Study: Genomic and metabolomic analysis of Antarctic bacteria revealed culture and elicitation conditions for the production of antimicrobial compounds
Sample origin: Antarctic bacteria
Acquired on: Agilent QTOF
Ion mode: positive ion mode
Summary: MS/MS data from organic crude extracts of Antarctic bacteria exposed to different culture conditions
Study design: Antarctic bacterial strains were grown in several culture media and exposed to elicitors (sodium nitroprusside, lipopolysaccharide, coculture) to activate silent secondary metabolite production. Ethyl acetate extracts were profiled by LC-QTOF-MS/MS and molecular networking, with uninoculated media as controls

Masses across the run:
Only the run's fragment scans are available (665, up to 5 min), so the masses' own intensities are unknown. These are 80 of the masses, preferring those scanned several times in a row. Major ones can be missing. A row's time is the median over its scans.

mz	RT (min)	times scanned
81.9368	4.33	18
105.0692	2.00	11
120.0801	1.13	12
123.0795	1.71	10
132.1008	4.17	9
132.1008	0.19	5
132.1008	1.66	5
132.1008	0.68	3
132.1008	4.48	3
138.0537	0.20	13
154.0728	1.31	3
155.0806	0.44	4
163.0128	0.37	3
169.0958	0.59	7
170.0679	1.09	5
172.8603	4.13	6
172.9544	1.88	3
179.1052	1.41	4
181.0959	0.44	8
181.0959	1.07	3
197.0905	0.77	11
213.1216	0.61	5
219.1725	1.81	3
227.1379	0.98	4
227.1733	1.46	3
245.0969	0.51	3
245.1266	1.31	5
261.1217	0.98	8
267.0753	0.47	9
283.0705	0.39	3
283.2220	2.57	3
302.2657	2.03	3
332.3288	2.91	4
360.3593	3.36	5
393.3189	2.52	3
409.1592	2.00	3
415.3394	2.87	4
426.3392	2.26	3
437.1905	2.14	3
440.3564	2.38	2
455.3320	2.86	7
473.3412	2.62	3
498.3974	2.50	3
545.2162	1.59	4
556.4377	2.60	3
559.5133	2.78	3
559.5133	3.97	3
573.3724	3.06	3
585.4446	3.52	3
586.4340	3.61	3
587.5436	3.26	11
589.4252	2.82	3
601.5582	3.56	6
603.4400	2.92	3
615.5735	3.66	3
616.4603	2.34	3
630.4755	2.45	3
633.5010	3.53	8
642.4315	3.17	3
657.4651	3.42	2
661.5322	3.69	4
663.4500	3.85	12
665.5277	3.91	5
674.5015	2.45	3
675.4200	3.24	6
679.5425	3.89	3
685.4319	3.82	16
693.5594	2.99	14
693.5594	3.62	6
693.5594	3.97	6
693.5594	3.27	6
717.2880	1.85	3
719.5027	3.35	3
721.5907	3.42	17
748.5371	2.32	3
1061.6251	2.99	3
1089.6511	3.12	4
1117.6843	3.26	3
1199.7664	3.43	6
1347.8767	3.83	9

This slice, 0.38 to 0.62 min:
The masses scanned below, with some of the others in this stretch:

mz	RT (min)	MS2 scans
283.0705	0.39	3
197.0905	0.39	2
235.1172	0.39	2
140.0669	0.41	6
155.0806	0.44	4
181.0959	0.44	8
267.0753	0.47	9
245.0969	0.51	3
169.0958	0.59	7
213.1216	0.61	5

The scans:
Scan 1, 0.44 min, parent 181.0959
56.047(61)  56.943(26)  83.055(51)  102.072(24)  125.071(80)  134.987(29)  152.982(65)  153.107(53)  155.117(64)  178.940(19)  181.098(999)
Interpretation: The ion is C9H13N2O2+. This scan alone may not settle the call.

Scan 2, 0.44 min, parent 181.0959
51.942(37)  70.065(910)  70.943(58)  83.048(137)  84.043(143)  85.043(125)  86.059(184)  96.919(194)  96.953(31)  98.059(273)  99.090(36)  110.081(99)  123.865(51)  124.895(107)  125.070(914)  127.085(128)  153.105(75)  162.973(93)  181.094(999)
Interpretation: Formula candidates: C9H13N2O2+ 0.74. Under C9H13N2O2+: fragment formulas: 127.085 C6H11N2O+, 125.070 C6H9N2O+, 98.059 C5H8NO+, 86.059 C4H8NO+, 84.043 C4H6NO+, 83.048 C5H7O+, 70.065 C4H8N+. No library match.

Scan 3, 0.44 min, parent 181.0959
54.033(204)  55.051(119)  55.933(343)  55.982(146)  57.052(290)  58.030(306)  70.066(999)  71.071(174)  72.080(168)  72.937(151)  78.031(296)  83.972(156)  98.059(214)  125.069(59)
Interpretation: Ion formula probably C9H13N2O2+.
Peaks: m/z 54.033 C3H4N+ | m/z 58.030 C2H4NO+ | m/z 70.066 C4H8N+ | m/z 72.080 C4H10N+ | m/z 98.059 C5H8NO+ loss of C4H5NO | m/z 125.069 C6H9N2O+ loss of C3H4O

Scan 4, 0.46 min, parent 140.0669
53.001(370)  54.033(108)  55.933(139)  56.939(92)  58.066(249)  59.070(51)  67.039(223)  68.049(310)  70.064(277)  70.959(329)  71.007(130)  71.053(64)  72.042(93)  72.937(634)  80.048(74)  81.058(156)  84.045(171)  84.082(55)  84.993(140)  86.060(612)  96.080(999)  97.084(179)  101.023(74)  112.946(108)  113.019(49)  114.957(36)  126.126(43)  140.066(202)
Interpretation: Ion formula probably C5H11NNaO2+. This scan alone may not settle the call.

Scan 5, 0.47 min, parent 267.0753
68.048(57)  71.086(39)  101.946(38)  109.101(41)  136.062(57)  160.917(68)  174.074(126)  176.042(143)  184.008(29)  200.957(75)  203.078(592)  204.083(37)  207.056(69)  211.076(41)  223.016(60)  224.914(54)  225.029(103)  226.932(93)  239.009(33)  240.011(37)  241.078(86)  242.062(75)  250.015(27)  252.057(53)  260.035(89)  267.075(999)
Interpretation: Ion formula probably C10H16N2NaO3S+. This scan alone may not settle the call.
Ranked candidates for C10H16N2O3S [M+Na]+: Cyclo(L-Pro-OMet), C[S+]([O-])CCC1NC(=O)C2CCCN2C1=O (0.26) | something else (0.74)
Peaks: m/z 71.086 C5H11+ | m/z 109.101 C8H13+ | m/z 184.008 C7H6NO3S+ | m/z 203.078 C9H12N2NaO2+ loss of CH4OS | m/z 207.056 C8H12N2NaOS+ loss of C2H4O2 | m/z 211.076 C9H16NaO2S+ loss of CN2O | m/z 223.016 C7H8N2NaO3S+ loss of C3H8 | m/z 225.029 C7H10N2NaO3S+ loss of C3H6 | m/z 267.075 precursor

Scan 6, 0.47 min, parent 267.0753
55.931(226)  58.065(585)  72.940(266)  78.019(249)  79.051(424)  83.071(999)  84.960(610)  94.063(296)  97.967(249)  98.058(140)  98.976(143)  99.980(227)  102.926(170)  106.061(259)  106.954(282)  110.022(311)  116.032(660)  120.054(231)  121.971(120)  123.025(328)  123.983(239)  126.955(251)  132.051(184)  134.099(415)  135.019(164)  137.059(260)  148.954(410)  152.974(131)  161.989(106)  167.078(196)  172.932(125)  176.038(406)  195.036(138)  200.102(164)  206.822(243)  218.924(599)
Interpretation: Ion formula probably C10H16N2NaO3S+. This scan alone may not settle the call.
Ranked candidates for C10H16N2O3S [M+Na]+: Cyclo(L-Pro-OMet), C[S+]([O-])CCC1NC(=O)C2CCCN2C1=O (0.26) | something else (0.74)
Peaks: m/z 58.065 C3H8N+ | m/z 78.019 CH4NO3+ | m/z 94.063 C4H9NNa+ | m/z 97.967 CHNNaOS+ | m/z 98.058 C3H9NNaO+ | m/z 106.061 C5H9NNa+ | m/z 137.059 C8H9O2+ | m/z 152.974 C3H2N2NaO2S+ | m/z 167.078 C6H12N2NaO2+ loss of C4H4OS | m/z 176.038 C6H10NO3S+ loss of C4H6NNa

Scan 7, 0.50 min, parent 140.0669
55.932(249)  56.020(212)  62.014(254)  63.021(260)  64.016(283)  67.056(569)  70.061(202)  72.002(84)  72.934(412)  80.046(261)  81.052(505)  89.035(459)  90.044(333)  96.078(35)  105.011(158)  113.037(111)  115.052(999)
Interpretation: Ion formula probably C5H11NNaO2+. This scan alone may not settle the call. Some main peaks are unassigned, so the spectrum may be mixed.

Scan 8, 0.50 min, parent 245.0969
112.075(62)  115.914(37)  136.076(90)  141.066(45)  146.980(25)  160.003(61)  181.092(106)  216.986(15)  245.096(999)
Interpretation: Ion formula probably C10H17N2O3S+. This ion alone may not settle the call.

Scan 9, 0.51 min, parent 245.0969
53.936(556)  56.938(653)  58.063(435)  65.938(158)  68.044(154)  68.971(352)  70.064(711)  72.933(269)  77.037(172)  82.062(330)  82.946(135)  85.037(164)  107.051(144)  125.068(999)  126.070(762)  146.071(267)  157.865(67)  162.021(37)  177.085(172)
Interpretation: Ion formula probably C10H17N2O3S+. This ion alone may not settle the call. Some main peaks are unassigned, so the spectrum may be mixed.

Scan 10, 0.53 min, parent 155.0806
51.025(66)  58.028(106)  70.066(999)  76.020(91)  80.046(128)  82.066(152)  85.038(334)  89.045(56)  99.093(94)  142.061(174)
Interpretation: [M+H]+ of C7H10N2O2; a weak lead is Cyclo-prolylglycine, O=C1NCC(=O)N2CCCC12 or something close to it. Class: Carboxylic acids and derivatives.
Peaks: m/z 58.028 C2H4NO+ loss of C5H7NO | m/z 70.066 C4H8N+ loss of C3H3NO2 | m/z 82.066 C5H8N+ loss of C2H3NO2 | m/z 85.038 C3H5N2O+ loss of C4H6O

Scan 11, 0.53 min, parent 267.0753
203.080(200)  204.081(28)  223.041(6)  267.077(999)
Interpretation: Ion formula probably C10H16N2NaO3S+. This scan alone may not settle the call.
Ranked candidates for C10H16N2O3S [M+Na]+: Cyclo(L-Pro-OMet), C[S+]([O-])CCC1NC(=O)C2CCCN2C1=O (0.26) | something else (0.74)
Peaks: m/z 203.080 C9H12N2NaO2+ loss of CH4OS | m/z 267.077 precursor

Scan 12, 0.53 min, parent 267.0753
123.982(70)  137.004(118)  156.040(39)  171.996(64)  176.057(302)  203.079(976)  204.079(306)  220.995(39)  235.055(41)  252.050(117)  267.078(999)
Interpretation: Ion formula probably C10H16N2NaO3S+.
Ranked candidates for C10H16N2O3S [M+Na]+: Cyclo(L-Pro-OMet), C[S+]([O-])CCC1NC(=O)C2CCCN2C1=O (0.41) | something else (0.59)
Peaks: m/z 123.982 C3H3NNaOS+ | m/z 203.079 C9H12N2NaO2+ loss of CH4OS | m/z 267.078 precursor

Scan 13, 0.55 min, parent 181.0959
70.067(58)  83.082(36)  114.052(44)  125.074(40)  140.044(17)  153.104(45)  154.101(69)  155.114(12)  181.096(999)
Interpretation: Ion formula probably C9H13N2O2+. This scan alone may not settle the call.

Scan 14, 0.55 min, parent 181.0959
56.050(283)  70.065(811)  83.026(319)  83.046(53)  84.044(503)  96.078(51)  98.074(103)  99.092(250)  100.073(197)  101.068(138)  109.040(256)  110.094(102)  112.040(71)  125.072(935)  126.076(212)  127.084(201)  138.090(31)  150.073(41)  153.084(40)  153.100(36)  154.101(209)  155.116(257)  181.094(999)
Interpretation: Fragments with one fitting formula: 112.040 C5H6NO2+, 99.092 C5H11N2+, 70.065 C4H8N+, 56.050 C3H6N+. Formula candidates: C9H13N2O2+ 0.41. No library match.

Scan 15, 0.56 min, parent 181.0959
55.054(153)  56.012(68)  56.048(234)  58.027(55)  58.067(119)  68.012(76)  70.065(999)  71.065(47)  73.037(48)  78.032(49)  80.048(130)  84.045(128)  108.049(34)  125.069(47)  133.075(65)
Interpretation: The ion is C9H13N2O2+. This scan alone may not settle the call.
Peaks: m/z 55.054 C4H7+ | m/z 56.012 C2H2NO+ | m/z 56.048 C3H6N+ | m/z 58.027 C2H4NO+ | m/z 68.012 C3H2NO+ | m/z 70.065 C4H8N+ | m/z 78.032 C5H4N+ | m/z 80.048 C5H6N+ | m/z 84.045 C4H6NO+ loss of C5H7NO | m/z 125.069 C6H9N2O+ loss of C3H4O | m/z 133.075 C8H9N2+ loss of CH4O2

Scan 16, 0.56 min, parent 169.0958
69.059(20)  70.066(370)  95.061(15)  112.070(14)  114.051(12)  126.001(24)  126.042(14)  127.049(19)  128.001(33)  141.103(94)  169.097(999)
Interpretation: C8H13N2O2+; most likely C8H12N2O2 as [M+H]+. No structure assigned.
Ranked candidates for C8H12N2O2 [M+H]+: Cyclo(-Ala-Pro), CC1N=C(O)C2CCCN2C1=O (0.34) | O=C1NCCC(=O)N2CCCC12 (0.15) | O=CC1CN2CCCC2C(=O)N1 (0.04) | something else (0.47)
Peaks: m/z 70.066 C4H8N+ loss of C4H5NO2 | m/z 127.049 C5H7N2O2+ loss of C3H6 | m/z 141.103 C7H13N2O+ loss of CO | m/z 169.097 precursor

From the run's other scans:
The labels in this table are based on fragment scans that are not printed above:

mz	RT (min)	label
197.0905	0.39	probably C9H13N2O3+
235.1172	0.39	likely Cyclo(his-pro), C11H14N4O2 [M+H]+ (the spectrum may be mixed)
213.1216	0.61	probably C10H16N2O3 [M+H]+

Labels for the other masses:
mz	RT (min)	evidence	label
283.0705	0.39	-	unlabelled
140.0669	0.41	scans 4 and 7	tentatively C5H11NNaO2+
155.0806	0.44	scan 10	tentatively Cyclo-prolylglycine or an isomer, C7H10N2O2 [M+H]+
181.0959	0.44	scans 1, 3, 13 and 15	probably C9H13N2O2+
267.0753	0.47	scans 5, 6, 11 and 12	tentatively C10H16N2NaO3S+
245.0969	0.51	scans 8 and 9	tentatively C10H17N2O3S+
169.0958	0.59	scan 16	probably C8H12N2O2 [M+H]+